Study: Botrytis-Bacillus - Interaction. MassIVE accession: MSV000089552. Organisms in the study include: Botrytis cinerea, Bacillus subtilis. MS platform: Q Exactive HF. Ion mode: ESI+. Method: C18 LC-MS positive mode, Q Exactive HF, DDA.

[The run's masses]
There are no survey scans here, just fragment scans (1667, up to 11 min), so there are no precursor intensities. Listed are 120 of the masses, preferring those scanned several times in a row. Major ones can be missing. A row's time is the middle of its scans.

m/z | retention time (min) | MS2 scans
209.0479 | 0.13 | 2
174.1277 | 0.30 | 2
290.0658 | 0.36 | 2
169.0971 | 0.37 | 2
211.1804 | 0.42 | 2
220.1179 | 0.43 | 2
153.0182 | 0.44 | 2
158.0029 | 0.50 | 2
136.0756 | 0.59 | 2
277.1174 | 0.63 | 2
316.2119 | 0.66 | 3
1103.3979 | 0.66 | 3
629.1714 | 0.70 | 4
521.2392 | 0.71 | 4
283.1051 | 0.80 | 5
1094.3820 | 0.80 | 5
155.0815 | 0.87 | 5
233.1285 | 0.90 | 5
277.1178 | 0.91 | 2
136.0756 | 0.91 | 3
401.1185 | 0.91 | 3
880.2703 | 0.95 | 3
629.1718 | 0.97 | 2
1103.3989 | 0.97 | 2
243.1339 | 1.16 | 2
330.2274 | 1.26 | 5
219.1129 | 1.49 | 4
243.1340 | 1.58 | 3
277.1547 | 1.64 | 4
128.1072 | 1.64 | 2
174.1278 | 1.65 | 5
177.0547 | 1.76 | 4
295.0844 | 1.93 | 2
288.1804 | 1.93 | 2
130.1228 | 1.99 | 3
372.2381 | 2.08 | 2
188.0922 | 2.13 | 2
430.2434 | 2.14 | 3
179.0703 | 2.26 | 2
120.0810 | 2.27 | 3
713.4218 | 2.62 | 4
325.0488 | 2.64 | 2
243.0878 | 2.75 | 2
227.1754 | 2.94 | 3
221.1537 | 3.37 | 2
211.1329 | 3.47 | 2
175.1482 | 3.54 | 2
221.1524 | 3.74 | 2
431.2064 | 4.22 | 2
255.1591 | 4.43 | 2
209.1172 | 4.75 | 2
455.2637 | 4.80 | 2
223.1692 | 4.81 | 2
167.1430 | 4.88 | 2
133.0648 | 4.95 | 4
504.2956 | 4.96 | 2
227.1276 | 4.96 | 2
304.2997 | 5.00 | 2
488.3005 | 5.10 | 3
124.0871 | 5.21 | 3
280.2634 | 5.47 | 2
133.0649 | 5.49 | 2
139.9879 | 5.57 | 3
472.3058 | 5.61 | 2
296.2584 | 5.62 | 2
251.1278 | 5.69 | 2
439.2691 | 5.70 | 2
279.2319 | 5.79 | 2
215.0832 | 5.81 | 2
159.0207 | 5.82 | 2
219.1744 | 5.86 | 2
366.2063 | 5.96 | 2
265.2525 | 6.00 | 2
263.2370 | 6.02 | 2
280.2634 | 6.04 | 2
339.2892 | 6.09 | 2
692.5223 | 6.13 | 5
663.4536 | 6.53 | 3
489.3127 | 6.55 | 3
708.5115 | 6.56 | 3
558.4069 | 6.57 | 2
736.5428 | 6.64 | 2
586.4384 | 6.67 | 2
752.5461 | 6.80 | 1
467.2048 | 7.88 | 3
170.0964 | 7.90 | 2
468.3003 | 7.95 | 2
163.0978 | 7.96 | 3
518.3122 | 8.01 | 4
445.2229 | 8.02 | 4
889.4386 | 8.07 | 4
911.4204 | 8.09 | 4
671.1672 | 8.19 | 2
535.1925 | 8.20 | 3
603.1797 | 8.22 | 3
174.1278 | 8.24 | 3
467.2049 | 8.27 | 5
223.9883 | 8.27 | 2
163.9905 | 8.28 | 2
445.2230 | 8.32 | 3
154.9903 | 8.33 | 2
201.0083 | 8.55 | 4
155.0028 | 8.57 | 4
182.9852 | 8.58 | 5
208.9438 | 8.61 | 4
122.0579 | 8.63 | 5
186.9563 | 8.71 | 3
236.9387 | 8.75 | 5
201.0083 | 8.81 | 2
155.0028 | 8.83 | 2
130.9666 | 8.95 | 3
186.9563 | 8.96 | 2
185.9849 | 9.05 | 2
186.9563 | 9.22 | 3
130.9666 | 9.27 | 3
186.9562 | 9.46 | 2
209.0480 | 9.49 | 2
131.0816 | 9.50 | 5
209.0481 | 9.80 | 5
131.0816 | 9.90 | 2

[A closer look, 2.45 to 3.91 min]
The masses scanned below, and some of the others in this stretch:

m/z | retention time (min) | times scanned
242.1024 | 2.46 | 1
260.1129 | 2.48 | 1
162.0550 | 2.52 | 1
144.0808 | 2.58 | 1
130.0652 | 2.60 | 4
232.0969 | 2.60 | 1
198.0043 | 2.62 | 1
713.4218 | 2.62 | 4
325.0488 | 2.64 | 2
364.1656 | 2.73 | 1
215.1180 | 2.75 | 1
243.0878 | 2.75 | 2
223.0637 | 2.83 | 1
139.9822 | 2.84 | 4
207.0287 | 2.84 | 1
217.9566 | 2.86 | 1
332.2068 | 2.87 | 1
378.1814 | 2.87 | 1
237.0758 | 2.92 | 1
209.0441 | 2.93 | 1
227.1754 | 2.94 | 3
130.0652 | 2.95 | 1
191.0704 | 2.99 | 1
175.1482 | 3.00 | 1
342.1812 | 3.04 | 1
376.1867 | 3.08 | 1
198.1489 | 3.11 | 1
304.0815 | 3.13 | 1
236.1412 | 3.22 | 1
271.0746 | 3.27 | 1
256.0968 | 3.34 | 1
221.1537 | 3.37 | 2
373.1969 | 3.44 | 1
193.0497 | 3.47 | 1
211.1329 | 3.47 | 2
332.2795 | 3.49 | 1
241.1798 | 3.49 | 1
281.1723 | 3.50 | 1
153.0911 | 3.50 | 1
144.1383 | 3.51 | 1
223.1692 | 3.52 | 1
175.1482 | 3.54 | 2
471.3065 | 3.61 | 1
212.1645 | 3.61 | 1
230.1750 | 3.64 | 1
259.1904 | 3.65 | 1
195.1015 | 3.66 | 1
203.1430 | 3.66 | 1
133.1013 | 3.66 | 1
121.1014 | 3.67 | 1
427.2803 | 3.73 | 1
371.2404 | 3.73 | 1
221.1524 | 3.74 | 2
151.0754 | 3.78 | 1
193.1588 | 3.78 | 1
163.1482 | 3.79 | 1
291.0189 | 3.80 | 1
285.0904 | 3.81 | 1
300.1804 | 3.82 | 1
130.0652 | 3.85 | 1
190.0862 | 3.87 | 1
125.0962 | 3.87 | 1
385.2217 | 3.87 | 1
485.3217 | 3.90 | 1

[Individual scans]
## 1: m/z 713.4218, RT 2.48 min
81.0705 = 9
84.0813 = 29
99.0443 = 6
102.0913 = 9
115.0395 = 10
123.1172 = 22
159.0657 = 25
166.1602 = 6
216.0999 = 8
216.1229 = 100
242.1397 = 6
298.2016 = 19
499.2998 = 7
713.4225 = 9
Ion formula probably C36H61N2O12+.
Assigned peaks:
  81.0705 C6H9+
  84.0813 C5H10N+
  99.0443 C5H7O2+
  102.0913 C5H12NO+
  115.0395 C5H7O3+
  123.1172 C9H15+
  159.0657 C7H11O4+
  166.1602 C11H20N+
  216.1229 C10H18NO4+
  242.1397 C12H20NO4+
  298.2016 C16H28NO4+
  713.4225 C36H61N2O12+ (precursor)

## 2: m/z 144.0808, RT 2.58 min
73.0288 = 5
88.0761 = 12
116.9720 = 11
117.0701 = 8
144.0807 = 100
Ion formula probably C10H10N+.

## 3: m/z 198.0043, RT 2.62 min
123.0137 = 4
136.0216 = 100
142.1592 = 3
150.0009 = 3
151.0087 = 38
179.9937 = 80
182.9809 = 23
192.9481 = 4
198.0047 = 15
C8H8NOS2+; most likely C8H7NOS2 as [M+H]+. No structure assigned. Class: Benzothiazoles.
Chance of each structure for C8H7NOS2 [M+H]+:
  2-methylsulfinyl-1,3-benzothiazole, CS(=O)c1nc2ccccc2s1 (in silico) 21%
  other 79%
Assigned peaks:
  136.0216 C7H6NS+ (loss of CH2OS)
  151.0087 C7H5NOS+•
  179.9937 C8H6NS2+ (loss of H2O)
  182.9809 C7H5NOS2+•
  198.0047 C8H8NOS2+ (precursor)

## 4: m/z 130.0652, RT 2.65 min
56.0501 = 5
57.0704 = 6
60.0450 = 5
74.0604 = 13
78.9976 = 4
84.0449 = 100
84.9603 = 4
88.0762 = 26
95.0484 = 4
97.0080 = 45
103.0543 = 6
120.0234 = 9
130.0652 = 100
Ion formula probably C9H8N+. Much of the strong signal is not assigned to this ion.

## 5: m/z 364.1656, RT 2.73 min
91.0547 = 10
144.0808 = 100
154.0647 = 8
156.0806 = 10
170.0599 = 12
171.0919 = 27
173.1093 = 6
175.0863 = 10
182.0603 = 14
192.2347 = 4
C21H22N3O3+; most likely C21H21N3O3 as [M+H]+. No structure assigned.
Chance of each structure for C21H21N3O3 [M+H]+:
  O=C(O)C(Cc1ccccc1)NC(=O)C1Cc2c([nH]c3ccccc23)CN1 (in silico) 15%
  O=C(O)C(Cc1ccccc1)NC(=O)N1CCc2c([nH]c3ccccc23)C1 4%
  other 81%
Assigned peaks:
  91.0547 C7H7+
  144.0808 C10H10N+
  154.0647 C11H8N+
  156.0806 C11H10N+
  170.0599 C11H8NO+
  171.0919 C11H11N2+
  175.0863 C10H11N2O+
  182.0603 C12H8NO+

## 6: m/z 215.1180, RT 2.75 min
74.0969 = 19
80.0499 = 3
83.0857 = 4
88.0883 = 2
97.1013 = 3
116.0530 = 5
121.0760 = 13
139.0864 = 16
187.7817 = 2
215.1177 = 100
C13H15N2O+; most likely C13H14N2O as [M+H]+. No structure assigned.
Chance of each structure for C13H14N2O [M+H]+:
  4-[(5,6-dimethylpyrazin-2-yl)methyl]phenol, Cc1ncc(Cc2ccc(O)cc2)nc1C 11%
  Cc1cnc(C)c(Cc2ccc(O)cc2)n1 (in silico) 5%
  other 84%
Assigned peaks:
  80.0499 C5H6N+
  83.0857 C6H11+
  121.0760 C7H9N2+ (loss of C6H6O)
  139.0864 C7H11N2O+ (loss of C6H4)
  215.1177 C13H15N2O+ (precursor)

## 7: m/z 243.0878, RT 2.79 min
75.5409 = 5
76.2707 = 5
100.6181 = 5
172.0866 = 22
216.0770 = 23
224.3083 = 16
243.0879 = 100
Tentatively lumichrome, Cc1cc2nc3[nH]c(=O)[nH]c(=O)c3nc2cc1C (C12H10N4O2, [M+H]+). A better scan would help confirm this.
Chance of each structure for C12H10N4O2 [M+H]+:
  lumichrome, Cc1cc2nc3[nH]c(=O)[nH]c(=O)c3nc2cc1C 50%
  9,10-dimethylbenzo[g]pteridine-2,4-dione, Cc1cccc2nc3c(=O)[nH]c(=O)nc-3n(C)c12 7%
  6,9-dimethyl-1H-benzo[g]pteridine-2,4-dione, Cc1ccc(C)c2nc3c(=O)[nH]c(=O)[nH]c3nc12 3%
  other 40%
Assigned peaks:
  172.0866 C10H10N3+ (loss of C2HNO2)
  216.0770 C11H10N3O2+ (loss of HCN)
  243.0879 C12H11N4O2+ (precursor)

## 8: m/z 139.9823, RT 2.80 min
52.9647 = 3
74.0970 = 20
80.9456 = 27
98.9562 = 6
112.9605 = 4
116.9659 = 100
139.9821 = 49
Reads as inorganic or metal-containing ion.

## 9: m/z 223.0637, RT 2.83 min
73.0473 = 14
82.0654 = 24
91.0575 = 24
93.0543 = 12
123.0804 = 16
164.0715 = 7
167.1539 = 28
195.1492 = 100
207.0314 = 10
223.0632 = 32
Reads as siloxane background ion. A better scan would help confirm this.

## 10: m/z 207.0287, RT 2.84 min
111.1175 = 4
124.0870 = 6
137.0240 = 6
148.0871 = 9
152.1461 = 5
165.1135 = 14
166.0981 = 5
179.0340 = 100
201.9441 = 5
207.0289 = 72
C10H7O5+; most likely C10H6O5 as [M+H]+. No structure assigned.
Chance of each structure for C10H6O5 [M+H]+:
  Flaviolin, O=C1C=C(O)c2c(O)cc(O)cc2C1=O 13%
  5,8-dihydroxynaphthalene-1,2,4-trione, O=C1CC(=O)c2c(O)ccc(O)c2C1=O 6%
  other 81%
Assigned peaks:
  137.0240 C7H5O3+ (loss of C3H2O2)
  179.0340 C9H7O4+ (loss of CO)
  207.0289 C10H7O5+ (precursor)

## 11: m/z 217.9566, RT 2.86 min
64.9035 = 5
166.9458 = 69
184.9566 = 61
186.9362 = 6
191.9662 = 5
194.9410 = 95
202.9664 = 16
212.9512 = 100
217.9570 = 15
Reads as inorganic or metal-containing ion.

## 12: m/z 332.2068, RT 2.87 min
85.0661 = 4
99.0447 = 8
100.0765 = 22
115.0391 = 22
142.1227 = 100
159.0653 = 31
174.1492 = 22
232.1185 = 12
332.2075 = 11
Ion formula probably C16H30NO6+.
Assigned peaks:
  99.0447 C5H7O2+
  100.0765 C5H10NO+
  115.0391 C5H7O3+
  142.1227 C8H16NO+
  159.0653 C7H11O4+
  174.1492 C9H20NO2+
  232.1185 C10H18NO5+
  332.2075 C16H30NO6+ (precursor)

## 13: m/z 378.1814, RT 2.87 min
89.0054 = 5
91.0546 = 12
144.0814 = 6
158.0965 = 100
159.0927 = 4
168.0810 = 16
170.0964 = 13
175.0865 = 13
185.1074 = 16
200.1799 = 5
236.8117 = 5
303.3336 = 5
C22H24N3O3+; most likely C22H23N3O3 as [M+H]+. No structure assigned.
Chance of each structure for C22H23N3O3 [M+H]+:
  CC1NC(C(=O)NC(Cc2ccccc2)C(=O)O)Cc2c1[nH]c1ccccc21 (in silico) 18%
  other 82%
Assigned peaks:
  91.0546 C7H7+
  144.0814 C10H10N+
  158.0965 C11H12N+
  159.0927 C10H11N2+
  168.0810 C12H10N+
  170.0964 C12H12N+
  175.0865 C10H11N2O+
  185.1074 C12H13N2+

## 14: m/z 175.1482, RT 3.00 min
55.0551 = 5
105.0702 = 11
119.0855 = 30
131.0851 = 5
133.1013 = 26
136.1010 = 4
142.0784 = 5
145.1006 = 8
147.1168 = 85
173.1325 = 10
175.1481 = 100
Composition C13H19+; not identified further.
Assigned peaks:
  55.0551 C4H7+
  105.0702 C8H9+ (loss of C5H10)
  119.0855 C9H11+ (loss of C4H8)
  131.0851 C10H11+ (loss of C3H8)
  133.1013 C10H13+ (loss of C3H6)
  145.1006 C11H13+ (loss of C2H6)
  147.1168 C11H15+ (loss of C2H4)
  175.1481 C13H19+ (precursor)

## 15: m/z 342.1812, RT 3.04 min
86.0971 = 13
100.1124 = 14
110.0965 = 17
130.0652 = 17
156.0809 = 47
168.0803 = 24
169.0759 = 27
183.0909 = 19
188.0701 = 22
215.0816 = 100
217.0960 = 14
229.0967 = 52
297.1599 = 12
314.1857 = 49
C19H24N3O3+; most likely C19H23N3O3 as [M+H]+. No structure assigned.
Assigned peaks:
  86.0971 C5H12N+
  100.1124 C6H14N+
  110.0965 C7H12N+
  130.0652 C9H8N+
  156.0809 C11H10N+
  168.0803 C12H10N+
  169.0759 C11H9N2+
  188.0701 C11H10NO2+
  215.0816 C12H11N2O2+
  229.0967 C13H13N2O2+
  297.1599 C18H21N2O2+ (loss of CH3NO)

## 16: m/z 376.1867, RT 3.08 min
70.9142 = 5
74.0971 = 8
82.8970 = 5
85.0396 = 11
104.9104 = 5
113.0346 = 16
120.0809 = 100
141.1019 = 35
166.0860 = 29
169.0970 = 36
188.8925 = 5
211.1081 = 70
C19H26N3O5+; most likely C19H25N3O5 as [M+H]+. No structure assigned. Class: Carboxylic acids and derivatives.
Chance of each structure for C19H25N3O5 [M+H]+:
  CC(C)CC1NC(=O)C(CC(=O)NC(Cc2ccccc2)C(=O)O)NC1=O (in silico) 22%
  other 78%
Assigned peaks:
  74.0971 C4H12N+
  85.0396 C3H5N2O+
  113.0346 C4H5N2O2+
  120.0809 C8H10N+
  141.1019 C7H13N2O+
  166.0860 C9H12NO2+
  169.0970 C8H13N2O2+
  211.1081 C10H15N2O3+

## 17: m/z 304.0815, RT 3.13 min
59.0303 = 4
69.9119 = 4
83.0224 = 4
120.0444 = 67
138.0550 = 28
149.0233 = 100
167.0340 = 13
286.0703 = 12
C15H14NO6+; most likely C15H13NO6 as [M+H]+. No structure assigned.
Assigned peaks:
  120.0444 C7H6NO+
  138.0550 C7H8NO2+
  149.0233 C8H5O3+
  167.0340 C8H7O4+

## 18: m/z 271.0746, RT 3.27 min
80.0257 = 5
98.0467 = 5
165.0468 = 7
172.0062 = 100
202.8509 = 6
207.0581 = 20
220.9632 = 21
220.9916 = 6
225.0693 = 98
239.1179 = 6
C11H15N2O4S+; most likely C11H14N2O4S as [M+H]+. No structure assigned.
Chance of each structure for C11H14N2O4S [M+H]+:
  CC(=O)c1nc(C(=O)NC(C(=O)O)C(C)C)cs1 (in silico) 22%
  other 78%
Assigned peaks:
  172.0062 C6H6NO3S+ (loss of C5H9NO)
  225.0693 C10H13N2O2S+ (loss of CH2O2)

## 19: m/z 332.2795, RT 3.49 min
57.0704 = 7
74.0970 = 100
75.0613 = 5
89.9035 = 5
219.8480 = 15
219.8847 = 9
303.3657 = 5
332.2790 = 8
Ion formula probably C18H38NO4+.
Assigned peaks:
  57.0704 C4H9+
  74.0970 C4H12N+
  332.2790 C18H38NO4+ (precursor)

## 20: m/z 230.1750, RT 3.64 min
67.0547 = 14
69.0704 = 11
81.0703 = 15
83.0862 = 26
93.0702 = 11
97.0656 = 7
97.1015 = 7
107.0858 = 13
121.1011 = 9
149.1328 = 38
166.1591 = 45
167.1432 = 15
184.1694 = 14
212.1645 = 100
C12H24NO3+; most likely C12H23NO3 as [M+H]+. No structure assigned. Class: Fatty Acyls.
Chance of each structure for C12H23NO3 [M+H]+:
  12-amino-12-oxododecanoic acid, NC(=O)CCCCCCCCCCC(=O)O (in silico) 21%
  other 79%
Assigned peaks:
  67.0547 C5H7+
  69.0704 C5H9+
  81.0703 C6H9+
  83.0862 C6H11+
  93.0702 C7H9+
  97.0656 C6H9O+
  97.1015 C7H13+
  107.0858 C8H11+
  121.1011 C9H13+
  149.1328 C11H17+
  166.1591 C11H20N+ (loss of CH2O2 + H2O)
  167.1432 C11H19O+ (loss of CH5NO2)
  184.1694 C11H22NO+ (loss of CH2O2)
  212.1645 C12H22NO2+ (loss of H2O)

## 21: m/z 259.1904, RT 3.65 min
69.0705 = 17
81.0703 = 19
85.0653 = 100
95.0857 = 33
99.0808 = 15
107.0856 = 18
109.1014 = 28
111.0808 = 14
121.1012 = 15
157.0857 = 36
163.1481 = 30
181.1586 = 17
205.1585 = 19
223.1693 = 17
Composition C14H27O4+; not identified further.
Assigned peaks:
  69.0705 C5H9+
  81.0703 C6H9+
  85.0653 C5H9O+
  95.0857 C7H11+
  99.0808 C6H11O+
  107.0856 C8H11+
  109.1014 C8H13+
  111.0808 C7H11O+
  121.1012 C9H13+
  157.0857 C8H13O3+
  163.1481 C12H19+
  181.1586 C12H21O+ (loss of C2H6O3)
  205.1585 C14H21O+ (loss of 3 H2O)
  223.1693 C14H23O2+ (loss of 2 H2O)

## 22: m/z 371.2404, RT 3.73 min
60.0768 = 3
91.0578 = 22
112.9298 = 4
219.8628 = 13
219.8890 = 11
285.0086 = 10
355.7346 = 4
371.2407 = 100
Composition C18H36NaO6+; not identified further. This ion alone may not settle the call.

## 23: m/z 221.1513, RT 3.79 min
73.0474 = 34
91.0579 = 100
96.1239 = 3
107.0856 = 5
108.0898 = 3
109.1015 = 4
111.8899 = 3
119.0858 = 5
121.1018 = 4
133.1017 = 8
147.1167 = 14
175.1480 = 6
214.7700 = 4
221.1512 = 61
Fragments with one fitting formula: 147.1167 C11H15+.

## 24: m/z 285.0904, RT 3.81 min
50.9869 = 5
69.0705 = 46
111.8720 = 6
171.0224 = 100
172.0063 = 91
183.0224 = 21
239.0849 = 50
C12H17N2O4S+; most likely C12H16N2O4S as [M+H]+. No structure assigned. Class: Carboxylic acids and derivatives.
Assigned peaks:
  69.0705 C5H9+
  171.0224 C6H7N2O2S+
  172.0063 C6H6NO3S+
  183.0224 C7H7N2O2S+
  239.0849 C11H15N2O2S+ (loss of CH2O2)

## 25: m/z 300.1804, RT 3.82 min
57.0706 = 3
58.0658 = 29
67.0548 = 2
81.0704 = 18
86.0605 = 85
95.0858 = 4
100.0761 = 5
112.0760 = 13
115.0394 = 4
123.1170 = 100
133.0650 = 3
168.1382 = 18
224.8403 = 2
Composition C15H26NO5+; not identified further.
Assigned peaks:
  58.0658 C3H8N+
  81.0704 C6H9+
  86.0605 C4H8NO+
  100.0761 C5H10NO+
  112.0760 C6H10NO+
  115.0394 C5H7O3+
  123.1170 C9H15+
  168.1382 C10H18NO+

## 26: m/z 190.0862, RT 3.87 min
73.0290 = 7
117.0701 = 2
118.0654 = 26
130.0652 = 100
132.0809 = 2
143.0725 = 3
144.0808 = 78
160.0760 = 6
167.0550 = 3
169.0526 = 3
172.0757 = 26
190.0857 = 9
Level 3: related to the [M+H]+ ion of Indolelactic acid, O=C(O)C(O)Cc1c[nH]c2ccccc12, with -O (-15.9949 Da). Likely C11H11NO2, observed as [M+H]+. Treat the relationship as a lead only.
Assigned peaks:
  117.0701 C9H9+ (loss of C2H3NO2)
  118.0654 C8H8N+ (loss of C3H4O2)
  130.0652 C9H8N+ (loss of C2H4O2)
  132.0809 C9H10N+ (loss of C2H2O2)
  144.0808 C10H10N+ (loss of CH2O2)
  160.0760 C10H10NO+ (loss of CH2O)
  172.0757 C11H10NO+ (loss of H2O)
  190.0857 C11H12NO2+ (precursor)

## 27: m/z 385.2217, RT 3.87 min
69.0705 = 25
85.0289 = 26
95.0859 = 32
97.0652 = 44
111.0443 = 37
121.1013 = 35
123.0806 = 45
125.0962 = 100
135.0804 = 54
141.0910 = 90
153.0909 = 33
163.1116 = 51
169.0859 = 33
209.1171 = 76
C20H33O7+; most likely C20H32O7 as [M+H]+. No structure assigned.
Chance of each structure for C20H32O7 [M+H]+:
  CCCCC(O)C=CC(=O)OC1C(C)OC2(CO)CC(C)C(=O)OC2C1C 11%
  Botcinin E, CCCCC(O)C=CC(=O)OC1C(C)OC2(C)C(O)C(C)C(=O)OC2C1C 7%
  other 82%
Assigned peaks:
  69.0705 C5H9+
  85.0289 C4H5O2+
  95.0859 C7H11+
  97.0652 C6H9O+
  111.0443 C6H7O2+
  121.1013 C9H13+
  123.0806 C8H11O+
  125.0962 C8H13O+
  135.0804 C9H11O+
  141.0910 C8H13O2+
  153.0909 C9H13O2+
  163.1116 C11H15O+
  169.0859 C9H13O3+
  209.1171 C12H17O3+

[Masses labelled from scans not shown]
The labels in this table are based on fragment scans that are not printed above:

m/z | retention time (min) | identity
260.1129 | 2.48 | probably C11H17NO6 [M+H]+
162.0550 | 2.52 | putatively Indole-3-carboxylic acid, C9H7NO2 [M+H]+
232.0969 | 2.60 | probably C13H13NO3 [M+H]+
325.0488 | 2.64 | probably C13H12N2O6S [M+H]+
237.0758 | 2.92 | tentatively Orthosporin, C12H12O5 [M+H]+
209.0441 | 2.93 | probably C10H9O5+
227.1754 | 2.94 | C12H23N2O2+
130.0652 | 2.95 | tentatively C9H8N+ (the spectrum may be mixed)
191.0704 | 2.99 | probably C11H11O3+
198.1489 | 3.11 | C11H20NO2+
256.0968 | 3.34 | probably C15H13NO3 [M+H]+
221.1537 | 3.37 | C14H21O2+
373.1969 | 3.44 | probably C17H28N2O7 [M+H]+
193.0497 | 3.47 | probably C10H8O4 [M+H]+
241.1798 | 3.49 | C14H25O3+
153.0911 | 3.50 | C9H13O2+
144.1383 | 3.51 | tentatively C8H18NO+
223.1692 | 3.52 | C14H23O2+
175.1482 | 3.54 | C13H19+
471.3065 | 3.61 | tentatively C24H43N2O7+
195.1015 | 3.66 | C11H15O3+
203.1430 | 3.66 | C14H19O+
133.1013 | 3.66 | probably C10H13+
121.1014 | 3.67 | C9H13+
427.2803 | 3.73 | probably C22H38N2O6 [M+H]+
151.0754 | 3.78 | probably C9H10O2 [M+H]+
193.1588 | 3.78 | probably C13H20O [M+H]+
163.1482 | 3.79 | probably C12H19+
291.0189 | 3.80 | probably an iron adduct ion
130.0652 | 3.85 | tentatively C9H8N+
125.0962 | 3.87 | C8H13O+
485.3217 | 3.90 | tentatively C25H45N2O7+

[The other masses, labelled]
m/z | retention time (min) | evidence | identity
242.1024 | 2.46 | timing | probably [M+H-H2O]+ of the molecule that gives 260.1129 (C11H17NO6)
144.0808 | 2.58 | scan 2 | tentatively C10H10N+
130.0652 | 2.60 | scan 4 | tentatively C9H8N+ (the spectrum may be mixed)
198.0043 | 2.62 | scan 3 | probably C8H7NOS2 [M+H]+
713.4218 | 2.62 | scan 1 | tentatively C36H61N2O12+
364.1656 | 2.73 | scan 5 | probably C21H21N3O3 [M+H]+
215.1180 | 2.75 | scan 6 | probably C13H14N2O [M+H]+
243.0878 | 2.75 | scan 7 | tentatively lumichrome, C12H10N4O2 [M+H]+
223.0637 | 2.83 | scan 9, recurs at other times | probably a siloxane background ion (perhaps background, or a peak's tail)
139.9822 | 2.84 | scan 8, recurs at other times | probably an inorganic or metal-containing ion (perhaps background, or a peak's tail)
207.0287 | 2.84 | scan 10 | probably C10H6O5 [M+H]+
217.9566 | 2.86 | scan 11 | probably an inorganic or metal-containing ion
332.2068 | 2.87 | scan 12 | tentatively C16H30NO6+
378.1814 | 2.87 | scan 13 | probably C22H23N3O3 [M+H]+
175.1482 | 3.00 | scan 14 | C13H19+
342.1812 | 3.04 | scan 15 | probably C19H23N3O3 [M+H]+
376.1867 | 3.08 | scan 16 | probably C19H25N3O5 [M+H]+
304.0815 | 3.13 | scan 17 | probably C15H13NO6 [M+H]+
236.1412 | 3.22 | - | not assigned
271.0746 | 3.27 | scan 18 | probably C11H14N2O4S [M+H]+
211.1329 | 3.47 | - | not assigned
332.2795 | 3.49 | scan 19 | tentatively C18H38NO4+
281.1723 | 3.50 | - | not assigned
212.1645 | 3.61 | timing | probably [M+H-H2O]+ of the molecule that gives 230.1750 (C12H23NO3)
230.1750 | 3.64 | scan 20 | probably C12H23NO3 [M+H]+
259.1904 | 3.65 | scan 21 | C14H27O4+
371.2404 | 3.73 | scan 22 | probably C18H36NaO6+
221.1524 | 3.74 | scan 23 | not assigned
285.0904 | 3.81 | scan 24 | probably C12H16N2O4S [M+H]+
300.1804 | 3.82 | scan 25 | C15H26NO5+
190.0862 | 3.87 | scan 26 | probably C11H11NO2 [M+H]+
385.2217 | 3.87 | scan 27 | probably C20H32O7 [M+H]+

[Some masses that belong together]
- At 2.48 min, 2 masses probably come from one molecule, C11H17NO6: 260.1129 [M+H]+ and 242.1024 [M+H-H2O]+.
- At 3.64 min, 2 masses probably come from one molecule, C12H23NO3: 230.1750 [M+H]+ and 212.1645 [M+H-H2O]+.